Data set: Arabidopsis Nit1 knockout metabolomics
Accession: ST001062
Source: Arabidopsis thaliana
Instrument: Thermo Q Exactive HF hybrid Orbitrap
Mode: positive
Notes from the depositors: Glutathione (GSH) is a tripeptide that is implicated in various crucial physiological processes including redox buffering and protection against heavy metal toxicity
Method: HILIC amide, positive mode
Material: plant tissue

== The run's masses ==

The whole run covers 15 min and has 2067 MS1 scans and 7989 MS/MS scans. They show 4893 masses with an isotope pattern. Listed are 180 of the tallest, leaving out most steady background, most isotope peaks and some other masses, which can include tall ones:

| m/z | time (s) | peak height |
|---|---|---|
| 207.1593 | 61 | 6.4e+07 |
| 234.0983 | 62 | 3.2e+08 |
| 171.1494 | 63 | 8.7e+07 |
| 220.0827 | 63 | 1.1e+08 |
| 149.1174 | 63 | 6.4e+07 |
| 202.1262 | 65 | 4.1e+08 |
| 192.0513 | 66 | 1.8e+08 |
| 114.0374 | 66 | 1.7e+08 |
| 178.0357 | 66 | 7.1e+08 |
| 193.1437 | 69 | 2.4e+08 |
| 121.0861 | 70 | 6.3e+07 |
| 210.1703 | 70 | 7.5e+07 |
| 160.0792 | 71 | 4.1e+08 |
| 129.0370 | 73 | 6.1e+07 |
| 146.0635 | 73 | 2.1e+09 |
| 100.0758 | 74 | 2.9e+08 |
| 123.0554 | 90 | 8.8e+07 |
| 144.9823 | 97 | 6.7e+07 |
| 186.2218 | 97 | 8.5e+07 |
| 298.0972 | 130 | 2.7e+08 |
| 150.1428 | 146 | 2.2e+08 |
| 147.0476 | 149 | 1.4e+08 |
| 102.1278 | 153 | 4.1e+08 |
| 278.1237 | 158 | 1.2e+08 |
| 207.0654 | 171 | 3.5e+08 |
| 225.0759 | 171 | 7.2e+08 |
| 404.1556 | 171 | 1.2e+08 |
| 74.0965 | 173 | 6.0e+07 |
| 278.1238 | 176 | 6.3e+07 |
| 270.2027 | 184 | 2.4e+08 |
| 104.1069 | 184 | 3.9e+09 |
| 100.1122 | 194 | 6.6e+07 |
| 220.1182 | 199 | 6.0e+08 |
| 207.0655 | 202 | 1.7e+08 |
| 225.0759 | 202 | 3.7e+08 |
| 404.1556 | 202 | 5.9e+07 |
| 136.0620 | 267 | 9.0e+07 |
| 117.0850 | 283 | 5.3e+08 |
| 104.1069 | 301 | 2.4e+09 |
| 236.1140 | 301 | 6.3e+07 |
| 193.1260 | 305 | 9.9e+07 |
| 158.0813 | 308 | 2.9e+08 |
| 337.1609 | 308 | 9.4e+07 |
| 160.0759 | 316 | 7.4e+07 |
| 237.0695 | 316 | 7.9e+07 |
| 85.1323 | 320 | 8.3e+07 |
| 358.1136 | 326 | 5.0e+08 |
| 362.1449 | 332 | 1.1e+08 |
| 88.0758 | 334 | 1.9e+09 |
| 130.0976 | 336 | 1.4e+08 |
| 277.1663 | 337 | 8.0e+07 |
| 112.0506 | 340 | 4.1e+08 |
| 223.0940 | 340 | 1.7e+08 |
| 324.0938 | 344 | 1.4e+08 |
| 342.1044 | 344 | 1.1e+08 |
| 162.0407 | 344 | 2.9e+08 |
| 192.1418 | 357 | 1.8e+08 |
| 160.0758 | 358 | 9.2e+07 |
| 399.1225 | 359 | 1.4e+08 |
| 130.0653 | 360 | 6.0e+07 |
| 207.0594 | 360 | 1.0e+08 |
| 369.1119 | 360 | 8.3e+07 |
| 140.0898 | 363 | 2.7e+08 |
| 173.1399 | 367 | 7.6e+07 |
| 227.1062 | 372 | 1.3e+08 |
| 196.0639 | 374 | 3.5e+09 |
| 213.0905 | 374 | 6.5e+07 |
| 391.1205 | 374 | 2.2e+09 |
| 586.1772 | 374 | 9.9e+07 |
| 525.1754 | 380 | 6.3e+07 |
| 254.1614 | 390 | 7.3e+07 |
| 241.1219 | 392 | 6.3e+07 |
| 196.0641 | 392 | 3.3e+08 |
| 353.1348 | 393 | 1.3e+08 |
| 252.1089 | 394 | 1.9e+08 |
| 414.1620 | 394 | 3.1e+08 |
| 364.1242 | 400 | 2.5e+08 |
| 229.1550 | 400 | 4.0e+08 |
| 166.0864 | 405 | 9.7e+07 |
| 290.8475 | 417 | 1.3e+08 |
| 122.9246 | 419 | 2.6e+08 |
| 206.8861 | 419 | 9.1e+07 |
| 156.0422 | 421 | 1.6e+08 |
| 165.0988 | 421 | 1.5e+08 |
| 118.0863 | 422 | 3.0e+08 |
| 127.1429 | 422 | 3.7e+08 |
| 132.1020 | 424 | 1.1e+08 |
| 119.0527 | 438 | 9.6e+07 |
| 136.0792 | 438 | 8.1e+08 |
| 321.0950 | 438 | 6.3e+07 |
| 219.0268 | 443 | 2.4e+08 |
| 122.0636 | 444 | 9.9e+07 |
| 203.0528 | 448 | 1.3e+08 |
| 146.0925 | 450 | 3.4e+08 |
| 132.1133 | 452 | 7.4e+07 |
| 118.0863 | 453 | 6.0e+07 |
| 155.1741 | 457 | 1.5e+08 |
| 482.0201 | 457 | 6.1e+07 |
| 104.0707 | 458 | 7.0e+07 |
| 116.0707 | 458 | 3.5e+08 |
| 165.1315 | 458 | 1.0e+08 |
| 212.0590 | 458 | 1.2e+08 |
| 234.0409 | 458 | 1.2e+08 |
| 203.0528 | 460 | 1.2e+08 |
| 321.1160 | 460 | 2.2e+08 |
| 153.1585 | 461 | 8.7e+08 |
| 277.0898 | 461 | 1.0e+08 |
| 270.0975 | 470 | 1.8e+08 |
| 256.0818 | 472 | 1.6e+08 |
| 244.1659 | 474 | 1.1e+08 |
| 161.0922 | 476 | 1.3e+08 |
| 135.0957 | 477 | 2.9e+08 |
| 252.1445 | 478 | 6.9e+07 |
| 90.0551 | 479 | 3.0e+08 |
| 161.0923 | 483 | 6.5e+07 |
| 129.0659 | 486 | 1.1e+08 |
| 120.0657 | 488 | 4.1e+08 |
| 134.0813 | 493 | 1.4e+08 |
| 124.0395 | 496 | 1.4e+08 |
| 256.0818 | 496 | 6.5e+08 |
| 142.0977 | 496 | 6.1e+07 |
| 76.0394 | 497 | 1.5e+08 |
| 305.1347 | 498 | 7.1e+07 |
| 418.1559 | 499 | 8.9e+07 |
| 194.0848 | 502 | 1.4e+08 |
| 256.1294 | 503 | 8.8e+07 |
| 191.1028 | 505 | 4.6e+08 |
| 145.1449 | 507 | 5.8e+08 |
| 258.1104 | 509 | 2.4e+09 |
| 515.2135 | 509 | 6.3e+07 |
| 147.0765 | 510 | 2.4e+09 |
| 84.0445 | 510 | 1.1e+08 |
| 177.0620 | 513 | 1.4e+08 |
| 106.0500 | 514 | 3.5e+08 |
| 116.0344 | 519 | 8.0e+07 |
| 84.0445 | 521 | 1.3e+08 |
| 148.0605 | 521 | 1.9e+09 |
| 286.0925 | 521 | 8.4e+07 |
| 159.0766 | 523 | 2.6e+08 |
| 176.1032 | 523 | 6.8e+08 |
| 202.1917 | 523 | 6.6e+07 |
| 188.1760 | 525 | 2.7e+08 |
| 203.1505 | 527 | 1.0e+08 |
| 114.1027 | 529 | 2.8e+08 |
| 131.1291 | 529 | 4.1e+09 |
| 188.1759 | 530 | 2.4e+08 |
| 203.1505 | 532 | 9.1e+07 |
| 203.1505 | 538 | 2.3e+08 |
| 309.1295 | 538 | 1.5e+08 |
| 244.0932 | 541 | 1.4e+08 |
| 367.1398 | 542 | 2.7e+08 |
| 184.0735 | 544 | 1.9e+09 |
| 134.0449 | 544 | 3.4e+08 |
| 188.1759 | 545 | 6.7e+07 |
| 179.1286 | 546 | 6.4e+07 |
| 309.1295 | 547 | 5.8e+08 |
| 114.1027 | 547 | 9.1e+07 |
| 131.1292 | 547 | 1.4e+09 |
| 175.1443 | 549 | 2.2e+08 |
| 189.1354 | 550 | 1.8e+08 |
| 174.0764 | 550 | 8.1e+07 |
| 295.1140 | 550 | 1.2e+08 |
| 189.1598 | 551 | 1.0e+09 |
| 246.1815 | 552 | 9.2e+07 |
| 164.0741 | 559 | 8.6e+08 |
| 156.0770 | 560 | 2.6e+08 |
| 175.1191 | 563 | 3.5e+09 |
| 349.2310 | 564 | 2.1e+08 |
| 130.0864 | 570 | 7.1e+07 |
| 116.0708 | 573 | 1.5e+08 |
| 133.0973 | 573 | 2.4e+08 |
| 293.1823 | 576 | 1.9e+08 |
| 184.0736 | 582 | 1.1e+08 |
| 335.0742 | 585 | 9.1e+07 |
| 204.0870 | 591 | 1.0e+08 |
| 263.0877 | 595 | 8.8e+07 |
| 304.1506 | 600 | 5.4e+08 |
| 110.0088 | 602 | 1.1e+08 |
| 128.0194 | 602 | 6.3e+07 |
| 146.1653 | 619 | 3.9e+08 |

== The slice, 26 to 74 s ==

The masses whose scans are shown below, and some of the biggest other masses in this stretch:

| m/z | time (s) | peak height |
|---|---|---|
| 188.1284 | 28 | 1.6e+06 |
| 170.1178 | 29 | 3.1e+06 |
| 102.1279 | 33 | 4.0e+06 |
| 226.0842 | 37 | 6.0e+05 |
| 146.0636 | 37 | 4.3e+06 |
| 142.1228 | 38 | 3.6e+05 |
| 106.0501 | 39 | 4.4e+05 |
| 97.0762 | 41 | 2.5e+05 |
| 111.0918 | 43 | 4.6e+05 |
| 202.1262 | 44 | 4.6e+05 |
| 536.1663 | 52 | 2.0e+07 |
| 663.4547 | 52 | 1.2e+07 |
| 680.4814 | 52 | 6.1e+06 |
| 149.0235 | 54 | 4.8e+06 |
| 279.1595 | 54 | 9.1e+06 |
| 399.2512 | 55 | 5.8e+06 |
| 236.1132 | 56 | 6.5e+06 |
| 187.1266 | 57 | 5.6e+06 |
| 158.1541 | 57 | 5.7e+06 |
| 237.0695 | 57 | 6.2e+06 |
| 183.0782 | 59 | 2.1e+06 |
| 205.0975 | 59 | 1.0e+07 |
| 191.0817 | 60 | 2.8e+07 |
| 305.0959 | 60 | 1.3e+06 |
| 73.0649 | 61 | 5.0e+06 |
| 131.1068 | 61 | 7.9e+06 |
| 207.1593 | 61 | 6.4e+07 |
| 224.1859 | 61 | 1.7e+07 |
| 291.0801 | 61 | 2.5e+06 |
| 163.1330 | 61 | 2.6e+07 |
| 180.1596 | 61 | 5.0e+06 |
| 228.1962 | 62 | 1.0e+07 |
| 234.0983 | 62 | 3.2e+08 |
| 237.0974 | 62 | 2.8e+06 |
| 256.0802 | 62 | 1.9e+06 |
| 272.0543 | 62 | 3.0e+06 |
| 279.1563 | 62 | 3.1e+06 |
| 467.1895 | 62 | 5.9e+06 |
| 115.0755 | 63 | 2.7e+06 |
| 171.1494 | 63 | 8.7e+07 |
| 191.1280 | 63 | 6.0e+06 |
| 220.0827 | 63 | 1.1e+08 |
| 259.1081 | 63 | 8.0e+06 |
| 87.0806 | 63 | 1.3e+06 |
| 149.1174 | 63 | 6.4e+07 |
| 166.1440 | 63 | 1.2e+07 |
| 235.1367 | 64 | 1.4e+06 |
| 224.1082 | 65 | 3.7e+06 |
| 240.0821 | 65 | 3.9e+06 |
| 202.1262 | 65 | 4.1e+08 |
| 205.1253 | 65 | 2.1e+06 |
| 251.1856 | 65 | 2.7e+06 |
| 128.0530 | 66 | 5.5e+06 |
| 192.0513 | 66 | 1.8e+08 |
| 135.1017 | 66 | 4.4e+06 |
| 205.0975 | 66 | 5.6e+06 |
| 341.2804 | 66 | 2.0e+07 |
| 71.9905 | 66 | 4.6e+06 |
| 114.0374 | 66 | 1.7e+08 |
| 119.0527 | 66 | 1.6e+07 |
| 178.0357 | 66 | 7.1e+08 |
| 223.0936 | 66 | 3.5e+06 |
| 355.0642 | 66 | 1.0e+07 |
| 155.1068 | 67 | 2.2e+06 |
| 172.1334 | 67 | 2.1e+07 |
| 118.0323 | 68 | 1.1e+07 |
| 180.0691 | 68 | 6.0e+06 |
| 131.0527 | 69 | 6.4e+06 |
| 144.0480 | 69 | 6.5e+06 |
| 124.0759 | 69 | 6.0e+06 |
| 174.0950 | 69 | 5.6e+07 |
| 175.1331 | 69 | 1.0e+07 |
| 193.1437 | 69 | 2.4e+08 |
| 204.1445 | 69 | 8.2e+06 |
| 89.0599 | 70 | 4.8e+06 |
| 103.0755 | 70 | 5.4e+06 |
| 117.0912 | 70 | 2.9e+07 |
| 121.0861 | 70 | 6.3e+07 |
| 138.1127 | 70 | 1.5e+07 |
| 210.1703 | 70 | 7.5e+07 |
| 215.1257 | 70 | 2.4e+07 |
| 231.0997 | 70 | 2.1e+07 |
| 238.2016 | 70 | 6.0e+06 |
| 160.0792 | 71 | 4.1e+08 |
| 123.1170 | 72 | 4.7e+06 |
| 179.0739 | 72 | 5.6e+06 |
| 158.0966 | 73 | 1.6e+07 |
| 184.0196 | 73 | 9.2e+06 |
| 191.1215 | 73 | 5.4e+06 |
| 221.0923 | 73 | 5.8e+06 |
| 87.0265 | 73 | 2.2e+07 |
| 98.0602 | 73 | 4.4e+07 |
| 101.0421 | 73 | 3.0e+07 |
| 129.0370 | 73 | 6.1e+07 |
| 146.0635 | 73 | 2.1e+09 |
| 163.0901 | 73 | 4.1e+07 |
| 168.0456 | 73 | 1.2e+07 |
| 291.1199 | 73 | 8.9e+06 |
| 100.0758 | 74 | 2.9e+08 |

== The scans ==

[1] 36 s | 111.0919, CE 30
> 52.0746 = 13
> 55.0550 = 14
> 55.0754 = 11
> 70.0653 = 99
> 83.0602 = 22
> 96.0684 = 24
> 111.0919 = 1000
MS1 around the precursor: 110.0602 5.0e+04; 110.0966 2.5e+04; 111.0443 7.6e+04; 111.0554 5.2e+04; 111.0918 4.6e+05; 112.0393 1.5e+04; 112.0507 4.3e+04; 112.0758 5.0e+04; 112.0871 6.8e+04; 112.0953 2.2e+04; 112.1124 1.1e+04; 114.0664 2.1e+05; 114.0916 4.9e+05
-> Composition C6H11N2+; not identified further.
Peaks: 55.0550 C4H7+ (loss of C2H4N2); 70.0653 C4H8N+ (loss of C2H3N); 83.0602 C4H7N2+ (loss of C2H4); 111.0919 precursor

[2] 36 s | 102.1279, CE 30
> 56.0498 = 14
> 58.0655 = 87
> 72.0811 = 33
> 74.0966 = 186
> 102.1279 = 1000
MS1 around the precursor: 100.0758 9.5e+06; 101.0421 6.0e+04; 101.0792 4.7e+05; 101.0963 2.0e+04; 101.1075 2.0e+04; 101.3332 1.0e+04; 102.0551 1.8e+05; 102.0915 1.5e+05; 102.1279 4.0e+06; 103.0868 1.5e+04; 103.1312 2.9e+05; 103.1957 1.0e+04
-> Ion C6H16N+, likely [M+H]+ of C6H15N; structure open. Class: Organonitrogen compounds.
Structure candidates for C6H15N [M+H]+, most likely first: Triethylamine, CCN(CC)CC (45%); other (55%)
Peaks: 58.0655 C3H8N+ (loss of C3H8); 72.0811 C4H10N+ (loss of C2H6); 74.0966 C4H12N+ (loss of C2H4); 102.1279 precursor

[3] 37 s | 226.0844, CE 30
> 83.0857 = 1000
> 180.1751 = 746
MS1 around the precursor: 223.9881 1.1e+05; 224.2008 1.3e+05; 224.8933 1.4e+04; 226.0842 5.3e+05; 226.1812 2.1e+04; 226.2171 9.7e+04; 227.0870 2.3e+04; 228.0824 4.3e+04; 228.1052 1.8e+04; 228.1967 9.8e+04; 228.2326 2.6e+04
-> Ion C9H17KNO3+, likely [M+K]+ of C9H17NO3; structure open. Class: Fatty Acyls. This ion alone may not settle the call.
Peaks: 83.0857 C6H11+

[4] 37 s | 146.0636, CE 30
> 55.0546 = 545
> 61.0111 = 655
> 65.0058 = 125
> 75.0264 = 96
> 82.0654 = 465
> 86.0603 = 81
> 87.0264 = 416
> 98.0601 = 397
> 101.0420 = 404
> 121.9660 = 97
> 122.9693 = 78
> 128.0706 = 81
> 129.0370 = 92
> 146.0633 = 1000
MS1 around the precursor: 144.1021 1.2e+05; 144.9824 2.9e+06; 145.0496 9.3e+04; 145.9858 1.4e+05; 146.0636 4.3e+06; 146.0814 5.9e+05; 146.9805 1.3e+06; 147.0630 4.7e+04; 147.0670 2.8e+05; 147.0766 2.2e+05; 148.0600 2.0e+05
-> Composition C6H12NOS+; not identified further. Class: Sulfoxides.
Peaks: 55.0546 C4H7+ (loss of C2H5NOS); 61.0111 C2H5S+ (loss of C4H7NO); 65.0058 CH5OS+ (loss of C5H7N); 75.0264 C3H7S+ (loss of C3H5NO); 82.0654 C5H8N+ (loss of CH4OS); 86.0603 C4H8NO+ (loss of C2H4S); 87.0264 C4H7S+ (loss of C2H5NO); 98.0601 C5H8NO+ (loss of CH4S); 101.0420 C5H9S+ (loss of CH3NO); 129.0370 C6H9OS+ (loss of NH3); 146.0633 precursor

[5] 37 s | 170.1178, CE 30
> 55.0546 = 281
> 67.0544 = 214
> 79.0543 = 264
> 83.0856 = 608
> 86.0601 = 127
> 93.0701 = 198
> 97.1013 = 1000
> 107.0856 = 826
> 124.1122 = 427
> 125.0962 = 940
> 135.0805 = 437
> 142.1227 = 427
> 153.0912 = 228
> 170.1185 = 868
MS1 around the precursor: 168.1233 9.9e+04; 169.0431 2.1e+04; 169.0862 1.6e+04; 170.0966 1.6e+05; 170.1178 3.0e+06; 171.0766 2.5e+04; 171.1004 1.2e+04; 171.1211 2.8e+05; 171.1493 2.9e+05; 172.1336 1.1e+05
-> Composition C9H16NO2+; not identified further.
Peaks: 55.0546 C4H7+; 67.0544 C5H7+; 79.0543 C6H7+ (loss of C3H9NO2); 83.0856 C6H11+ (loss of C3H5NO2); 86.0601 C4H8NO+ (loss of C5H8O); 93.0701 C7H9+ (loss of C2H7NO2); 97.1013 C7H13+ (loss of C2H3NO2); 107.0856 C8H11+ (loss of CH5NO2); 124.1122 C8H14N+ (loss of CH2O2); 125.0962 C8H13O+ (loss of CH3NO); 135.0805 C9H11O+ (loss of H2O + NH3); 142.1227 C8H16NO+ (loss of CO); 153.0912 C9H13O2+ (loss of NH3); 170.1185 precursor

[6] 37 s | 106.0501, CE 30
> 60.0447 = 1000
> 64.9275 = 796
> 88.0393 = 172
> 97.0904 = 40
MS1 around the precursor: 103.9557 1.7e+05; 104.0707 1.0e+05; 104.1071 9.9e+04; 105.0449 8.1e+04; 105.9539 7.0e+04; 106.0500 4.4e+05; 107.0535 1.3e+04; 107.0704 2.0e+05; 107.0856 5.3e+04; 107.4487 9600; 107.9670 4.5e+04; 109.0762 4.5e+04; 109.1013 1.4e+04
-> Ion C3H8NO3+, likely [M+H]+ of C3H7NO3; structure open. Class: Carboxylic acids and derivatives.
Structure candidates for C3H7NO3 [M+H]+, most likely first: SERINE, NC(CO)C(=O)O (41%); other (59%)
Peaks: 60.0447 C2H6NO+ (loss of CH2O2); 88.0393 C3H6NO2+ (loss of H2O)

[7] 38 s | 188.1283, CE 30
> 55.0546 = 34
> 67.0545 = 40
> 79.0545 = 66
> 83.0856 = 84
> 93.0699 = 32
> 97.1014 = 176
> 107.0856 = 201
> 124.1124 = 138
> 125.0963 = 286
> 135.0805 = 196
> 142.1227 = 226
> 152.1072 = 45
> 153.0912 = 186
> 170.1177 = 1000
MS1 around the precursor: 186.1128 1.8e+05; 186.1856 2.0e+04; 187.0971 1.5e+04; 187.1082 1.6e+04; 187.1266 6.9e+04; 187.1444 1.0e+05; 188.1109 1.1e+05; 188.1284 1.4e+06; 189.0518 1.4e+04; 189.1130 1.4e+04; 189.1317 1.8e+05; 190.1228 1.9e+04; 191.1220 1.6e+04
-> Ion C9H18NO3+, likely [M+H]+ of C9H17NO3; structure open. Class: Fatty Acyls.
Structure candidates for C9H17NO3 [M+H]+, most likely first: 9-amino-9-oxononanoic acid, NC(=O)CCCCCCCC(=O)O (35%); 8-amino-7-oxononanoic acid, CC(N)C(=O)CCCCCC(=O)O (7%); 8-amino-2-methyl-8-oxooctanoic acid, CC(CCCCCC(N)=O)C(=O)O (5%); other (53%)
Peaks: 67.0545 C5H7+; 79.0545 C6H7+; 83.0856 C6H11+; 97.1014 C7H13+ (loss of C2H5NO3); 107.0856 C8H11+; 124.1124 C8H14N+ (loss of CH2O2 + H2O); 125.0963 C8H13O+ (loss of CH5NO2); 135.0805 C9H11O+ (loss of 2 H2O + NH3); 142.1227 C8H16NO+ (loss of CH2O2); 152.1072 C9H14NO+ (loss of 2 H2O); 153.0912 C9H13O2+ (loss of H2O + NH3); 170.1177 C9H16NO2+ (loss of H2O)

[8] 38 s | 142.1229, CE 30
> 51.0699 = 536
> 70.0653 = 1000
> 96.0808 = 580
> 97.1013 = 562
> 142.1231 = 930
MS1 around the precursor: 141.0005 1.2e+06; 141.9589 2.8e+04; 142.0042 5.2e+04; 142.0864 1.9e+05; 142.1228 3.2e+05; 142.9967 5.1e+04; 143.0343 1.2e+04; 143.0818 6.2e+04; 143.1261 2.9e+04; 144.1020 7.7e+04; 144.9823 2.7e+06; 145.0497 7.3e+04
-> Composition C8H16NO+; not identified further.
Peaks: 70.0653 C4H8N+ (loss of C4H8O); 96.0808 C6H10N+ (loss of C2H6O); 97.1013 C7H13+ (loss of CH3NO); 142.1231 precursor

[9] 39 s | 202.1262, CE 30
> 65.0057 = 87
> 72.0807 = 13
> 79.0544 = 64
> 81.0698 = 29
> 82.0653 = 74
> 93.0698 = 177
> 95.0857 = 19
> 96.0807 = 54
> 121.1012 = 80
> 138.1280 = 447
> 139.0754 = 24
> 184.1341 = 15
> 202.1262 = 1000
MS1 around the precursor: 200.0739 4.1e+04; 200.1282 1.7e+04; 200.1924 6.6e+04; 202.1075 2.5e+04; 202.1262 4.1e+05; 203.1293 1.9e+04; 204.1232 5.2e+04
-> [M+H]+ of 9-methanesulfinylnonanenitrile (C10H19NOS); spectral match. CS(=O)CCCCCCCCC#N. Belongs to Organosulfur compounds / Sulfoxides.
Peaks: 79.0544 C6H7+; 81.0698 C6H9+; 82.0653 C5H8N+ (*CCCCC#N); 93.0698 C7H9+; 95.0857 C7H11+; 96.0807 C6H10N+ (*CCCCCC#N); 121.1012 C9H13+; 138.1280 C9H16N+ (*CCCCCCCCC#N); 202.1262 precursor

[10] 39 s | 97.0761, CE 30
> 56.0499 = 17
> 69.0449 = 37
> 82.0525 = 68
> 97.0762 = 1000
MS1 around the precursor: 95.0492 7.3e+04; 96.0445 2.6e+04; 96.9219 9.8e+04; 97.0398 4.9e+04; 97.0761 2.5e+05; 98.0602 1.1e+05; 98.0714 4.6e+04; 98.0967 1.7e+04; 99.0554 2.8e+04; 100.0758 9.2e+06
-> Composition C5H9N2+; not identified further.
Structure candidates, most likely first: 2-ethyl-1H-imidazole, CCc1ncc[nH]1 as [M+H]+ (25%); 1,3-dimethylimidazolium, Cn1cc[n+](C)c1 as [M]+ (6%); other (69%)
Peaks: 56.0499 C3H6N+ (loss of C2H3N); 69.0449 C3H5N2+ (loss of C2H4); 97.0762 precursor

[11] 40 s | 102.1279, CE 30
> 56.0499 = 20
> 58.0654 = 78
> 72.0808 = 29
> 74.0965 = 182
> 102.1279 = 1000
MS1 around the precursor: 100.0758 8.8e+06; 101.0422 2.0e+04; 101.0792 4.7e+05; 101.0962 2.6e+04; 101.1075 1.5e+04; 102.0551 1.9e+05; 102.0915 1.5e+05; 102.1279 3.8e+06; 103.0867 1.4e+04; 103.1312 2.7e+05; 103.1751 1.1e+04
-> Ion C6H16N+, likely [M+H]+ of C6H15N; structure open. Class: Organonitrogen compounds.
Structure candidates for C6H15N [M+H]+, most likely first: Triethylamine, CCN(CC)CC (45%); other (55%)
Peaks: 58.0654 C3H8N+ (loss of C3H8); 72.0808 C4H10N+ (loss of C2H6); 74.0965 C4H12N+ (loss of C2H4); 102.1279 precursor

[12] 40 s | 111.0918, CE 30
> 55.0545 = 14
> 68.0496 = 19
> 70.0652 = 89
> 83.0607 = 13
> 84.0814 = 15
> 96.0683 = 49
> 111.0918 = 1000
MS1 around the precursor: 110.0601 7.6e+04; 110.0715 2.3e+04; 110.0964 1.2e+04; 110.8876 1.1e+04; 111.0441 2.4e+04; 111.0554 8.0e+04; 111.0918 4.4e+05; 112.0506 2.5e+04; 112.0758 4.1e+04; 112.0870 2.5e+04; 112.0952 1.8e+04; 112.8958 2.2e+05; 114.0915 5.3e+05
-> Composition C6H11N2+; not identified further.
Peaks: 55.0545 C4H7+ (loss of C2H4N2); 68.0496 C4H6N+ (loss of C2H5N); 70.0652 C4H8N+ (loss of C2H3N); 83.0607 C4H7N2+ (loss of C2H4); 84.0814 C5H10N+ (loss of HCN); 111.0918 precursor

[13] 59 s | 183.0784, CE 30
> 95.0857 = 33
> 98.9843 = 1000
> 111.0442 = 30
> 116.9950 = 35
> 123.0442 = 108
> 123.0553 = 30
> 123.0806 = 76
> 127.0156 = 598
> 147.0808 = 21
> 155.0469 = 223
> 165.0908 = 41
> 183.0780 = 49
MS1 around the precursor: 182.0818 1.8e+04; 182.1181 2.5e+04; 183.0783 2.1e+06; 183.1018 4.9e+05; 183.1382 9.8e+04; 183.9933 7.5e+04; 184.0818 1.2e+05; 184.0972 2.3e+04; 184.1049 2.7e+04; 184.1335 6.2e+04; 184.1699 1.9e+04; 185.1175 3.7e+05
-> Best structure, with high confidence: Triethyl phosphate, CCOP(=O)(OCC)OCC (C6H15O4P, [M+H]+). Class: Organic phosphoric acids and derivatives.
Structure candidates for C6H15O4P [M+H]+, most likely first: Triethyl phosphate, CCOP(=O)(OCC)OCC (97%); other (3%)
Peaks: 98.9843 H4O4P+ (loss of C6H12); 127.0156 C2H8O4P+ (loss of C4H8); 155.0469 C4H12O4P+ (loss of C2H4); 183.0780 precursor

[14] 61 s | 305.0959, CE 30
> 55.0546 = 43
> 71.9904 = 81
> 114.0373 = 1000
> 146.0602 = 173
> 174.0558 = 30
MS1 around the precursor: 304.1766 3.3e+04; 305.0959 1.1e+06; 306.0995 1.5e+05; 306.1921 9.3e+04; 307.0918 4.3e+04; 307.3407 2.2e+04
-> Ion C15H17N2O3S+, likely [M+H]+ of C15H16N2O3S; structure open.
Structure candidates for C15H16N2O3S [M+H]+, most likely first: O=C(Cc1c[nH]c2ccc(O)cc12)OCCCCN=C=S (in silico) (15%); other (85%)
Peaks: 55.0546 C4H7+; 71.9904 C2H2NS+; 114.0373 C5H8NS+; 146.0602 C9H8NO+

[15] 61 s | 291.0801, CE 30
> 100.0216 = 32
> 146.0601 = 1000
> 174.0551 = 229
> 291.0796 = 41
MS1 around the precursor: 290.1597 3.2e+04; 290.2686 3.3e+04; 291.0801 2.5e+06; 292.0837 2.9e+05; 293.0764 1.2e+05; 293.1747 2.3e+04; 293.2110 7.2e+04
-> Ion C14H15N2O3S+, likely [M+H]+ of C14H14N2O3S; structure open.
Peaks: 146.0601 C9H8NO+; 174.0551 C10H8NO2+; 291.0796 precursor

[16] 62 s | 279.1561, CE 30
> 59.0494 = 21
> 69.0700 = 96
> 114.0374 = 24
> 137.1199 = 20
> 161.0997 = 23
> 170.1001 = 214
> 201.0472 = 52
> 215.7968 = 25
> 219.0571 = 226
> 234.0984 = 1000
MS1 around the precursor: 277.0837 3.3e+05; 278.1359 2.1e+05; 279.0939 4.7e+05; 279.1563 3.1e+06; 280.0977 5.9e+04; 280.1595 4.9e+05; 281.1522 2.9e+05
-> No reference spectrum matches. Formula candidates: C12H27N2OS2+ 0.82. If right, neutral C12H26N2OS2, [M+H]+. If C12H27N2OS2+: fragment formulas: 234.0984 C10H20NOS2+, 170.1001 C9H16NS+, 69.0700 C5H9+. Losses from the precursor: C2H7N to 234.0984.

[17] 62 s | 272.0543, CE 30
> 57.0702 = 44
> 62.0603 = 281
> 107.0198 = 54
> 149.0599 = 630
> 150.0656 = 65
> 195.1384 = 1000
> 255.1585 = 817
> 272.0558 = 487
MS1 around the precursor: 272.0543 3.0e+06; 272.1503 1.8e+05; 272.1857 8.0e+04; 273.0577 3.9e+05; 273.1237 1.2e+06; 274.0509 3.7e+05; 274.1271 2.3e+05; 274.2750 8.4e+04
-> Composition C10H19KNOS2+; not identified further. This ion alone may not settle the call. Some main peaks are unassigned, so the spectrum may be mixed.

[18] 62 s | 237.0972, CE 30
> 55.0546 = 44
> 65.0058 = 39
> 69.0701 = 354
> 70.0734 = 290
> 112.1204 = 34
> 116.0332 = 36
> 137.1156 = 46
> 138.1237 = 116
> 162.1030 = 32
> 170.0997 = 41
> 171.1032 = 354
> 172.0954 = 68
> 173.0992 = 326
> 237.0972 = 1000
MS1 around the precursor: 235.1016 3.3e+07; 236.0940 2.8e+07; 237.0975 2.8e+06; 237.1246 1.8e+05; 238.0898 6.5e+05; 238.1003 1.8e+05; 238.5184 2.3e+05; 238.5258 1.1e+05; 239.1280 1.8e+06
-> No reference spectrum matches. No formula scored well. By mass alone: 162.1030 C9H12N3+, 69.0701 C5H9+, 55.0546 C4H7+.

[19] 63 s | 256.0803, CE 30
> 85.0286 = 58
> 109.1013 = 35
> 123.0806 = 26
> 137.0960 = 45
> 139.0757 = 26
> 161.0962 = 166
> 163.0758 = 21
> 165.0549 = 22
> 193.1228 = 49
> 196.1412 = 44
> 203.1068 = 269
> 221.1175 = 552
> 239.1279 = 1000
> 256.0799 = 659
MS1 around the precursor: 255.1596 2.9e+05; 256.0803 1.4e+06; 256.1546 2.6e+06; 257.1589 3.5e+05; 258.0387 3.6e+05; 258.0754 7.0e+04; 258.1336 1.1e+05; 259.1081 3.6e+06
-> Appears at about the same time as scan 17, and together they fit one molecule, C10H19NOS2, as [M+K]+ there and [M+Na]+ here. The ion is then C10H19NNaOS2+.

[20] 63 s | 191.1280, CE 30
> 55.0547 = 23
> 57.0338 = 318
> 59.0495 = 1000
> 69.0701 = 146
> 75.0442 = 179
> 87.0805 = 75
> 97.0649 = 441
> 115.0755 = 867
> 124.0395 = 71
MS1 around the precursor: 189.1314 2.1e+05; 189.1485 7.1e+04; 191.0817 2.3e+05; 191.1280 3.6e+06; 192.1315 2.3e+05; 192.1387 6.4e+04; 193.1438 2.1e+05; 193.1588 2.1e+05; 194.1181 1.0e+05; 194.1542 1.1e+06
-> Ion C9H19O4+, likely [M+H]+ of C9H18O4; structure open.
Peaks: 57.0338 C3H5O+; 59.0495 C3H7O+; 69.0701 C5H9+; 75.0442 C3H7O2+; 87.0805 C5H11O+; 97.0649 C6H9O+; 115.0755 C6H11O2+ (loss of C3H8O2)

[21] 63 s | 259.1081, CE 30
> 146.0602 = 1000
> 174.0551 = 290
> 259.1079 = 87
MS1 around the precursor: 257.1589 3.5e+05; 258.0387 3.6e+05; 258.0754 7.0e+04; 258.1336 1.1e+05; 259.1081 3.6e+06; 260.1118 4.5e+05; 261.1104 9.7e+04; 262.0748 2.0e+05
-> [M+H]+ of C14H14N2O3; best candidate, uncertain: 4-(quinoline-2-carbonylamino)butanoic acid, O=C(O)CCCNC(=O)c1ccc2ccccc2n1.
Structure candidates for C14H14N2O3 [M+H]+, most likely first: 4-(quinoline-2-carbonylamino)butanoic acid, O=C(O)CCCNC(=O)c1ccc2ccccc2n1 (51%); other (49%)
Peaks: 146.0602 C9H8NO+; 174.0551 C10H8NO2+ (loss of C4H7NO); 259.1079 precursor

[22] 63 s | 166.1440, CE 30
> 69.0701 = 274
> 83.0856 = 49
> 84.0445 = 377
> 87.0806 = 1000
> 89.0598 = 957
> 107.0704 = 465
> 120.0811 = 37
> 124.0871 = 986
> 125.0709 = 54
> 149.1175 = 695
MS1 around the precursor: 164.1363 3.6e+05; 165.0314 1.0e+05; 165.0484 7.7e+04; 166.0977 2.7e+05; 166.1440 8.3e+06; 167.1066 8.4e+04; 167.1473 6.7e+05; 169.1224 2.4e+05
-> [M+NH4]+ of C7H16O3; best candidate, uncertain: 2-(2-propoxyethoxy)ethanol, CCCOCCOCCO. Class: Organooxygen compounds.
Structure candidates for C7H16O3 [M+NH4]+, most likely first: 2-(2-propoxyethoxy)ethanol, CCCOCCOCCO (68%); other (32%)
Peaks: 69.0701 C5H9+; 83.0856 C6H11+; 87.0806 C5H11O+; 89.0598 C4H9O2+; 107.0704 C4H11O3+ (loss of C3H9N); 149.1175 C7H17O3+ (loss of NH3)

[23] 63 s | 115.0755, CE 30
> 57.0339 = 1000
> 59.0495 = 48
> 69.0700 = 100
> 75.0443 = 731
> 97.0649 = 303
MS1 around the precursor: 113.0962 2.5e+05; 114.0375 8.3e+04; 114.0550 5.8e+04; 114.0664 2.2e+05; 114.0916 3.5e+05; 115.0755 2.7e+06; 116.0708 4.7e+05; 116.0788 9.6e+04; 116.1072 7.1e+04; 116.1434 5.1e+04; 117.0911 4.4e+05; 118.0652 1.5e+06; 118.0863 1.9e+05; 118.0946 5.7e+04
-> Comes out with scan 20, which has this ion among its fragments, so it may be a piece broken off in the ion source. From this scan alone: Composition C6H11O2+; not identified further.
Peaks: 57.0339 C3H5O+ (loss of C3H6O); 59.0495 C3H7O+ (loss of C3H4O); 69.0700 C5H9+ (loss of CH2O2); 75.0443 C3H7O2+ (loss of C3H4); 97.0649 C6H9O+ (loss of H2O)

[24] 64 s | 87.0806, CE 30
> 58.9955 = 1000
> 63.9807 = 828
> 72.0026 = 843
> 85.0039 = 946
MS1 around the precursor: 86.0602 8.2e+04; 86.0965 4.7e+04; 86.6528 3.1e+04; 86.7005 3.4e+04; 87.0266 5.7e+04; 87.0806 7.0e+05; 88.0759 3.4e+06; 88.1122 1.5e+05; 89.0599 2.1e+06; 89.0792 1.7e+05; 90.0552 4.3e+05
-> Elutes with scan 22, whose fragments include this mass, so it may be a piece broken off in the ion source. Without that clue: Composition C5H11O+; not identified further. Possibly formed in the source.

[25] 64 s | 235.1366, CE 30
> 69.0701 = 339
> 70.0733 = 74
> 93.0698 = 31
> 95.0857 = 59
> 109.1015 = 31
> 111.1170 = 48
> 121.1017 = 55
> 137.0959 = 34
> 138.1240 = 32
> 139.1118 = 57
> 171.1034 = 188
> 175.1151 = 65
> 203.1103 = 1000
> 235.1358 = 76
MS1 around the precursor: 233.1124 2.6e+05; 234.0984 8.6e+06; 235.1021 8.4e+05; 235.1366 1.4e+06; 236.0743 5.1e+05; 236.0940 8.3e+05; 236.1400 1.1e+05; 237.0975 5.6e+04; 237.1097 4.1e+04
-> Ion C11H23O3S+, likely [M+H]+ of C11H22O3S; structure open.
Structure candidates for C11H22O3S [M+H]+, most likely first: COC(=O)CCCCCCCC[S+](C)[O-] (in silico) (19%); other (81%)
Peaks: 69.0701 C5H9+; 95.0857 C7H11+; 111.1170 C8H15+; 121.1017 C9H13+; 139.1118 C9H15O+; 175.1151 C9H19OS+ (loss of C2H4O2); 203.1103 C10H19O2S+ (loss of CH4O); 235.1358 precursor

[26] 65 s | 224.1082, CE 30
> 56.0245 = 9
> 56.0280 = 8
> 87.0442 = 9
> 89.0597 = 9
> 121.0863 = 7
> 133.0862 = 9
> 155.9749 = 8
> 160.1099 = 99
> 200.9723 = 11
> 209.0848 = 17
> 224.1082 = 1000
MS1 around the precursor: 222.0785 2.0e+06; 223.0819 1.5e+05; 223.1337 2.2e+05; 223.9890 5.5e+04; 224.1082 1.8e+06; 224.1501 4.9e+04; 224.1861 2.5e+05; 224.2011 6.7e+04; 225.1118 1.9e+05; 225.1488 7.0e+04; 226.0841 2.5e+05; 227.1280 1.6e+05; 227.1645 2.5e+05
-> [M+Na]+ of C10H19NOS; best candidate, uncertain: 9-methanesulfinylnonanenitrile, C[S+]([O-])CCCCCCCCC#N.
Structure candidates for C10H19NOS [M+Na]+, most likely first: 9-methanesulfinylnonanenitrile, C[S+]([O-])CCCCCCCCC#N (65%); other (35%)
Peaks: 160.1099 C9H15NNa+ (loss of CH4OS); 224.1082 precursor

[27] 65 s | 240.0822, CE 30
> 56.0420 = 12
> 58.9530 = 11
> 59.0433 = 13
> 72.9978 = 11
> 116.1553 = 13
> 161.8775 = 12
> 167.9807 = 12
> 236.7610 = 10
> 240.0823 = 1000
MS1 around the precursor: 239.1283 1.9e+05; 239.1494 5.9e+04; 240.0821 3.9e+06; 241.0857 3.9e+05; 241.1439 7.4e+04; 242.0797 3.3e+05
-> Comes out with scan 26, and the two masses fit one molecule, C10H19NOS, as [M+Na]+ there and [M+K]+ here. So this ion is probably C10H19KNOS+.

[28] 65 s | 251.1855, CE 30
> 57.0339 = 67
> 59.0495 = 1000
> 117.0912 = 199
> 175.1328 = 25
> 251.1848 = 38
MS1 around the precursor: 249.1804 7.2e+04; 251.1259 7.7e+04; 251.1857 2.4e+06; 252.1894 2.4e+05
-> [M+H]+ of C12H26O5; best candidate, uncertain: Tetrapropylene glycol, CC(O)COC(C)COC(C)COC(C)CO. Class: Organooxygen compounds.
Structure candidates for C12H26O5 [M+H]+, most likely first: Tetrapropylene glycol, CC(O)COC(C)COC(C)COC(C)CO (54%); CC(O)COCC(C)OC(C)COCC(C)O (7%); 1-[2-[2-(2-hydroxypropoxy)propoxy]propoxy]propan-2-ol, CC(O)COCC(C)OCC(C)OCC(C)O (6%); 3-[3-[3-(3-hydroxypropoxy)propoxy]propoxy]propan-1-ol, OCCCOCCCOCCCOCCCO (4%); other (29%)
Peaks: 57.0339 C3H5O+; 59.0495 C3H7O+; 117.0912 C6H13O2+; 251.1848 precursor

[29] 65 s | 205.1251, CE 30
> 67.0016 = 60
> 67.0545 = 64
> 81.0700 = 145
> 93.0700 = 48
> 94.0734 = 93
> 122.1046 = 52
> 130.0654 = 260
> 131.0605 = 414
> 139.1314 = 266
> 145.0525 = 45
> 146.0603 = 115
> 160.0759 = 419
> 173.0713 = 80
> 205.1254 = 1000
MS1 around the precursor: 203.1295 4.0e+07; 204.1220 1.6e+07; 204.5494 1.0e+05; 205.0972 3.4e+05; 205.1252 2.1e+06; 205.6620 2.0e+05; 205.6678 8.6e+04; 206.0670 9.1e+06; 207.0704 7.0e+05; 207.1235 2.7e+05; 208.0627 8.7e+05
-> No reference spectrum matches. No formula scored well.

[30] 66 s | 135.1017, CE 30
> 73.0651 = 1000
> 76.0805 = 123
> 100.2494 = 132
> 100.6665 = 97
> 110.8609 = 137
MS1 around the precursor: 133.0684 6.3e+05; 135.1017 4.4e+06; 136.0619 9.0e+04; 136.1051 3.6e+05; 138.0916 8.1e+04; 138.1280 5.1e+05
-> Ion C6H15O3+, likely [M+H]+ of C6H14O3; structure open. Class: Organooxygen compounds.
Structure candidates for C6H14O3 [M+H]+, most likely first: 2-(2-Ethoxyethoxy)ethanol, CCOCCOCCO (34%); other (66%)
Peaks: 73.0651 C4H9O+ (loss of C2H6O2)

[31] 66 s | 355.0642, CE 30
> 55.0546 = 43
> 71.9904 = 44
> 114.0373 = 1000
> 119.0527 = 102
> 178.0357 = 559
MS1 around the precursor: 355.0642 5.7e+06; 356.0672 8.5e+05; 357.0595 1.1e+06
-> The ion at 178.0357 would be the monomer if this is a proton-bound dimer. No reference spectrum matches. Formula candidates: C11H19N2O7S2+ 0.14.

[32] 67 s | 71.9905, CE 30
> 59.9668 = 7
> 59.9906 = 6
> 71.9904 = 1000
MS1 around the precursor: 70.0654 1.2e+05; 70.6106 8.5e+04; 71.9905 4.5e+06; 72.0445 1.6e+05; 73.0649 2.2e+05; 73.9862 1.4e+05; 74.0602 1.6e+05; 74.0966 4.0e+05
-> Composition C2H2NS+; not identified further. Possibly formed in the source.

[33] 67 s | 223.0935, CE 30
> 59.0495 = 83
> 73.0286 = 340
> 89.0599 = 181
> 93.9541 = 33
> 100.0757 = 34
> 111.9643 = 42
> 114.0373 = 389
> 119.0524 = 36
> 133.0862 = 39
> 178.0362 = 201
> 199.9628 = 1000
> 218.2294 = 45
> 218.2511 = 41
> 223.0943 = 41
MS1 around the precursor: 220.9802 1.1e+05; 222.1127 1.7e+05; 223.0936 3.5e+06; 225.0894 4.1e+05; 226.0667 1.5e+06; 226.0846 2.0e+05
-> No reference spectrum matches. No formula scored well. Losses from the precursor: C2H7N to 178.0362. By mass alone: 89.0599 C4H9O2+, 73.0286 C3H5O2+, 59.0495 C3H7O+. Often a marker: 89.0599 (polyethylene glycol unit); isomers are possible.

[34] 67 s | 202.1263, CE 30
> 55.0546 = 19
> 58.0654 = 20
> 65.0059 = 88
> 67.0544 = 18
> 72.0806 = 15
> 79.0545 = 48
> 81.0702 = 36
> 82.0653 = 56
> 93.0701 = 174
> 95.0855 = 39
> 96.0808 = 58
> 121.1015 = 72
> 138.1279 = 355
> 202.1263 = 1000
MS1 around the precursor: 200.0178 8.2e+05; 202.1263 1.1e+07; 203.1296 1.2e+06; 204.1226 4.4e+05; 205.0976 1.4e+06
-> Appears at about the same time as scan 26, and together they fit one molecule, C10H19NOS, as [M+Na]+ there and [M+H]+ here. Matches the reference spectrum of 9-methanesulfinylnonanenitrile. Formula C10H19NOS, ion [M+H]+, structure CS(=O)CCCCCCCCC#N. Compound class: Sulfoxides.
Peaks: 79.0545 C6H7+; 81.0702 C6H9+; 82.0653 C5H8N+ (*CCCCC#N); 93.0701 C7H9+; 95.0855 C7H11+; 96.0808 C6H10N+ (*CCCCCC#N); 121.1015 C9H13+; 138.1279 C9H16N+ (*CCCCCCCCC#N); 202.1263 precursor

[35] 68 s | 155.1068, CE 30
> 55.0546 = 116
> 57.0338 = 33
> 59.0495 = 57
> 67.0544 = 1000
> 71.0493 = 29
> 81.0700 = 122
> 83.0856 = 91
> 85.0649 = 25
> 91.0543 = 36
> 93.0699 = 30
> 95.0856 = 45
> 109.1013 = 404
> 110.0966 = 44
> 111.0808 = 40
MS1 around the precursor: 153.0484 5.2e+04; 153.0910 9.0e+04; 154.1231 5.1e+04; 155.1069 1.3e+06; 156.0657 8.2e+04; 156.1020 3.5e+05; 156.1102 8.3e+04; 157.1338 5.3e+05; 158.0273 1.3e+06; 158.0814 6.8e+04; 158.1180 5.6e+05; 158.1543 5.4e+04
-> Composition C9H15O2+; not identified further.
Peaks: 55.0546 C4H7+; 59.0495 C3H7O+ (loss of C6H8O); 67.0544 C5H7+ (loss of C4H8O2); 81.0700 C6H9+ (loss of C3H6O2); 83.0856 C6H11+ (loss of C3H4O2); 95.0856 C7H11+ (loss of C2H4O2); 109.1013 C8H13+ (loss of CH2O2); 111.0808 C7H11O+ (loss of C2H4O)

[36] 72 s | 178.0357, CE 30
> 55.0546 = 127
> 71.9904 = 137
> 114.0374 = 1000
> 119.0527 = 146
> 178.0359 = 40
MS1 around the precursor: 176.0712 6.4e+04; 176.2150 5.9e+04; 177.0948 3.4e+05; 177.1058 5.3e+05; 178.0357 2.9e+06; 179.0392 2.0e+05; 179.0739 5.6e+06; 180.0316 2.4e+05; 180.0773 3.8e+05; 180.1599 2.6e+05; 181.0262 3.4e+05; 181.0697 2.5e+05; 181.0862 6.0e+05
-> sulforaphane, C6H11NOS2, [M+H]+, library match (level 2). SMILES CS(=O)CCCCN=C=S. Belongs to Sulfoxides.
Peaks: 55.0546 C4H7+; 71.9904 C2H2NS+; 114.0374 C5H8NS+ (*CCCCN=C=S); 119.0527 C5H11OS+ (*CCCCS(C)=O); 178.0359 precursor

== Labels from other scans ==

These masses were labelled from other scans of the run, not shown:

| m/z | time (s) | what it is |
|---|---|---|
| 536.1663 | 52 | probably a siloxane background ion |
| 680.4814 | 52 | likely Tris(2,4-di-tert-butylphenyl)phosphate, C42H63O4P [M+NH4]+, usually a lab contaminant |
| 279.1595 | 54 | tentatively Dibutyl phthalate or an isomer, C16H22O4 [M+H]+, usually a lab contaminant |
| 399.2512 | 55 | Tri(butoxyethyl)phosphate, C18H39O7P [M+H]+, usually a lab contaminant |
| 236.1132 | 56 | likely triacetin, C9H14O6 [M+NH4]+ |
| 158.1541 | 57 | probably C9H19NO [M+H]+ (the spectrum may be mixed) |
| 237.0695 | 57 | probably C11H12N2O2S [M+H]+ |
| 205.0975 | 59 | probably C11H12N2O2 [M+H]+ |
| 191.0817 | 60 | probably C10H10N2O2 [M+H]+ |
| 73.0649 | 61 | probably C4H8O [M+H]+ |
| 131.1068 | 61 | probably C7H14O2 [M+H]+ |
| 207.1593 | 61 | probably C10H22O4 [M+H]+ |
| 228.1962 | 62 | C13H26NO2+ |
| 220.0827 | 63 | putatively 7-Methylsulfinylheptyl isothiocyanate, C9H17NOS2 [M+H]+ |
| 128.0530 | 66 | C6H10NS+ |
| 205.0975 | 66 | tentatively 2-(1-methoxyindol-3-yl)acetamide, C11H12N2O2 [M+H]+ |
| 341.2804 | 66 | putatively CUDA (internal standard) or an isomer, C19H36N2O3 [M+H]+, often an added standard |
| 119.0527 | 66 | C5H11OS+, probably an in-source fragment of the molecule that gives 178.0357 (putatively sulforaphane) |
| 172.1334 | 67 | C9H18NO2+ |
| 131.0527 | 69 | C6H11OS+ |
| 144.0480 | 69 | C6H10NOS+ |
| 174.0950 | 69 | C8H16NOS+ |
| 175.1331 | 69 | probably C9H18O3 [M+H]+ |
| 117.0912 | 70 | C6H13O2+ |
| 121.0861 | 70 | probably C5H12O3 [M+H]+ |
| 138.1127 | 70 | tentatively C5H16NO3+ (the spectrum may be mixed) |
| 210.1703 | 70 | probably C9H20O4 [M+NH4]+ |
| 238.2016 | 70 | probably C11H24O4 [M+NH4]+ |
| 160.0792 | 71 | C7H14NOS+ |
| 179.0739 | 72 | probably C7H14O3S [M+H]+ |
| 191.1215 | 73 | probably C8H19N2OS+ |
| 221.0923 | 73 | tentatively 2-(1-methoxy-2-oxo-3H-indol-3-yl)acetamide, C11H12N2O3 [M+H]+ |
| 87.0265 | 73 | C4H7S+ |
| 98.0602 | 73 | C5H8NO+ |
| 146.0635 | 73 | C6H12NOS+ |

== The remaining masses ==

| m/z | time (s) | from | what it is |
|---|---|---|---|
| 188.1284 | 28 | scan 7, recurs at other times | probably C9H17NO3 [M+H]+ (perhaps background, or a peak's tail) |
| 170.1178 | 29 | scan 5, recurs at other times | C9H16NO2+ (perhaps background, or a peak's tail) |
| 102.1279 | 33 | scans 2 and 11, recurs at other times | probably C6H15N [M+H]+ (perhaps background, or a peak's tail) |
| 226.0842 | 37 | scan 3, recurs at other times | probably C9H17NO3 [M+K]+ (perhaps background, or a peak's tail) |
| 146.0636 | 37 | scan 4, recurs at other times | C6H12NOS+ (perhaps background, or a peak's tail) |
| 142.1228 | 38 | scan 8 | C8H16NO+ |
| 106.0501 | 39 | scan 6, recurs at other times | probably C3H7NO3 [M+H]+ (perhaps background, or a peak's tail) |
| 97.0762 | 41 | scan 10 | C5H9N2+ |
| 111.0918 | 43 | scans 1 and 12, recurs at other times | C6H11N2+ (perhaps background, or a peak's tail) |
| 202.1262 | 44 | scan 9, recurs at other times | putatively 9-methanesulfinylnonanenitrile, C10H19NOS [M+H]+ (perhaps background, or a peak's tail) |
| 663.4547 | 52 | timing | probably [M+H]+ of the molecule that gives 680.4814 (likely Tris(2,4-di-tert-butylphenyl)phosphate), usually a lab contaminant |
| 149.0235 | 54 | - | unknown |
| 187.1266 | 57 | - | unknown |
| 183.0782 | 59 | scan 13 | Triethyl phosphate, C6H15O4P [M+H]+, usually a lab contaminant |
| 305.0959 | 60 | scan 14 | probably C15H16N2O3S [M+H]+ |
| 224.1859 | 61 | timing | probably [M+NH4]+ of the molecule that gives 207.1593 (C10H22O4) |
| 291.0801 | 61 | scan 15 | probably C14H14N2O3S [M+H]+ |
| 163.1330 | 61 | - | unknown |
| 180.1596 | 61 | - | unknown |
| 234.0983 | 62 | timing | probably [M+H]+ of the molecule that gives 272.0543 (C10H19NOS2) |
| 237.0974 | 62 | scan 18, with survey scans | probably an isotope peak of 234.0983 |
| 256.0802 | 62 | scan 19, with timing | probably [M+Na]+ of the molecule that gives 272.0543 (C10H19NOS2) |
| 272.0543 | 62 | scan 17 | probably C10H19KNOS2+ (the spectrum may be mixed), which with 234.0983 and 256.0802 fits [M+K]+ of C10H19NOS2 |
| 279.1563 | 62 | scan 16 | unknown |
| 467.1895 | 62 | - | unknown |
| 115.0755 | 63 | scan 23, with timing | C6H11O2+, probably an in-source fragment of the molecule that gives 191.1280 (C9H18O4) |
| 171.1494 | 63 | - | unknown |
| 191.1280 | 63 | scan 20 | probably C9H18O4 [M+H]+ |
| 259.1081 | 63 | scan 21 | tentatively 4-(quinoline-2-carbonylamino)butanoic acid, C14H14N2O3 [M+H]+ |
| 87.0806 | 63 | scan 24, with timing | C5H11O+, probably an in-source fragment of the molecule that gives 166.1440 (tentatively 2-(2-propoxyethoxy)ethanol) |
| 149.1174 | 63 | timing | probably [M+H]+ of the molecule that gives 166.1440 (tentatively 2-(2-propoxyethoxy)ethanol) |
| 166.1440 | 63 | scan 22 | tentatively 2-(2-propoxyethoxy)ethanol, C7H16O3 [M+NH4]+ |
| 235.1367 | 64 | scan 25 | probably C11H22O3S [M+H]+ |
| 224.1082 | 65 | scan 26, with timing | probably [M+Na]+ of the molecule that gives 202.1262 (putatively 9-methanesulfinylnonanenitrile) |
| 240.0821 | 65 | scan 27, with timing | probably [M+K]+ of the molecule that gives 202.1262 (putatively 9-methanesulfinylnonanenitrile) |
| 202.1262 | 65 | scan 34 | putatively 9-methanesulfinylnonanenitrile, C10H19NOS [M+H]+ |
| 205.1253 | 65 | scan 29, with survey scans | probably an isotope peak of 202.1262 |
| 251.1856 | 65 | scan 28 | tentatively Tetrapropylene glycol, C12H26O5 [M+H]+, usually a lab contaminant |
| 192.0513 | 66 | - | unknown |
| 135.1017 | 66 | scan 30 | probably C6H14O3 [M+H]+ |
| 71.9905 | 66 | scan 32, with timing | C2H2NS+, probably an in-source fragment of the molecule that gives 178.0357 (putatively sulforaphane) |
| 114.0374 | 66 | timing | probably an in-source fragment of the molecule that gives 178.0357 (putatively sulforaphane) |
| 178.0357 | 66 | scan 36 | putatively sulforaphane, C6H11NOS2 [M+H]+ |
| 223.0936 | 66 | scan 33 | unknown |
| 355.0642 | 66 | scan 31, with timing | probably [2M+H]+ of the molecule that gives 178.0357 (putatively sulforaphane) |
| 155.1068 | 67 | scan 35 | C9H15O2+ |
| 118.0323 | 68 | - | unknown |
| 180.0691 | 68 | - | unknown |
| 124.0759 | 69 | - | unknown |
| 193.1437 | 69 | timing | probably [M+H]+ of the molecule that gives 210.1703 (C9H20O4) |
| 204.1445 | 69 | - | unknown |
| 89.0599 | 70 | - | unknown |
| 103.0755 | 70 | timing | probably [M+H-H2O]+ of the molecule that gives 121.0861 (C5H12O3) |
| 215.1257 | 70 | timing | probably [M+Na]+ of the molecule that gives 210.1703 (C9H20O4) |
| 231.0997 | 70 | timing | probably [M+K]+ of the molecule that gives 210.1703 (C9H20O4) |
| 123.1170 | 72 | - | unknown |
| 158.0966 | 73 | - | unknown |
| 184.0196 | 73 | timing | probably [M+K]+ of the molecule that gives 146.0635 (C6H11NOS) |
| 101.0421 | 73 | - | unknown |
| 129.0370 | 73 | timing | probably [M+H-NH3]+ of the molecule that gives 146.0635 (C6H11NOS) |
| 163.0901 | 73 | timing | probably [M+NH4]+ of the molecule that gives 146.0635 (C6H11NOS) |
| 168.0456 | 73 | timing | probably [M+Na]+ of the molecule that gives 146.0635 (C6H11NOS) |
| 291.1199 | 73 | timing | probably [2M+H]+ of the molecule that gives 146.0635 (C6H11NOS) |
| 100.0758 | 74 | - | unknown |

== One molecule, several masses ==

- At 52 s, 2 masses probably come from one molecule, likely Tris(2,4-di-tert-butylphenyl)phosphate (C42H63O4P), usually a lab contaminant: 680.4814 [M+NH4]+ and 663.4547 [M+H]+.
- At 61 s, 2 masses probably come from one molecule, C10H22O4: 207.1593 [M+H]+ and 224.1859 [M+NH4]+.
- At 62 s, 3 masses probably come from one molecule, C10H19NOS2: 272.0543 [M+K]+, 234.0983 [M+H]+ and 256.0802 [M+Na]+.
- At 63 s, 2 masses probably come from one molecule, C9H18O4: 191.1280 [M+H]+ and 115.0755 fragment.
- At 63 s, 3 masses probably come from one molecule, tentatively 2-(2-propoxyethoxy)ethanol (C7H16O3): 166.1440 [M+NH4]+, 149.1174 [M+H]+ and 87.0806 fragment.
- At 65 s, 3 masses probably come from one molecule, putatively 9-methanesulfinylnonanenitrile (C10H19NOS): 202.1262 [M+H]+, 224.1082 [M+Na]+ and 240.0821 [M+K]+.
- At 66 s, 5 masses probably come from one molecule, putatively sulforaphane (C6H11NOS2): 178.0357 [M+H]+, 355.0642 [2M+H]+, 71.9905 fragment, 114.0374 fragment and 119.0527 fragment.
- At 70 s, 4 masses probably come from one molecule, C9H20O4: 210.1703 [M+NH4]+, 193.1437 [M+H]+, 215.1257 [M+Na]+ and 231.0997 [M+K]+.
- At 70 s, 2 masses probably come from one molecule, C5H12O3: 121.0861 [M+H]+ and 103.0755 [M+H-H2O]+.
- At 73 s, 6 masses probably come from one molecule, C6H11NOS: 146.0635 [M+H]+, 168.0456 [M+Na]+, 163.0901 [M+NH4]+, 184.0196 [M+K]+, 291.1199 [2M+H]+ and 129.0370 [M+H-NH3]+.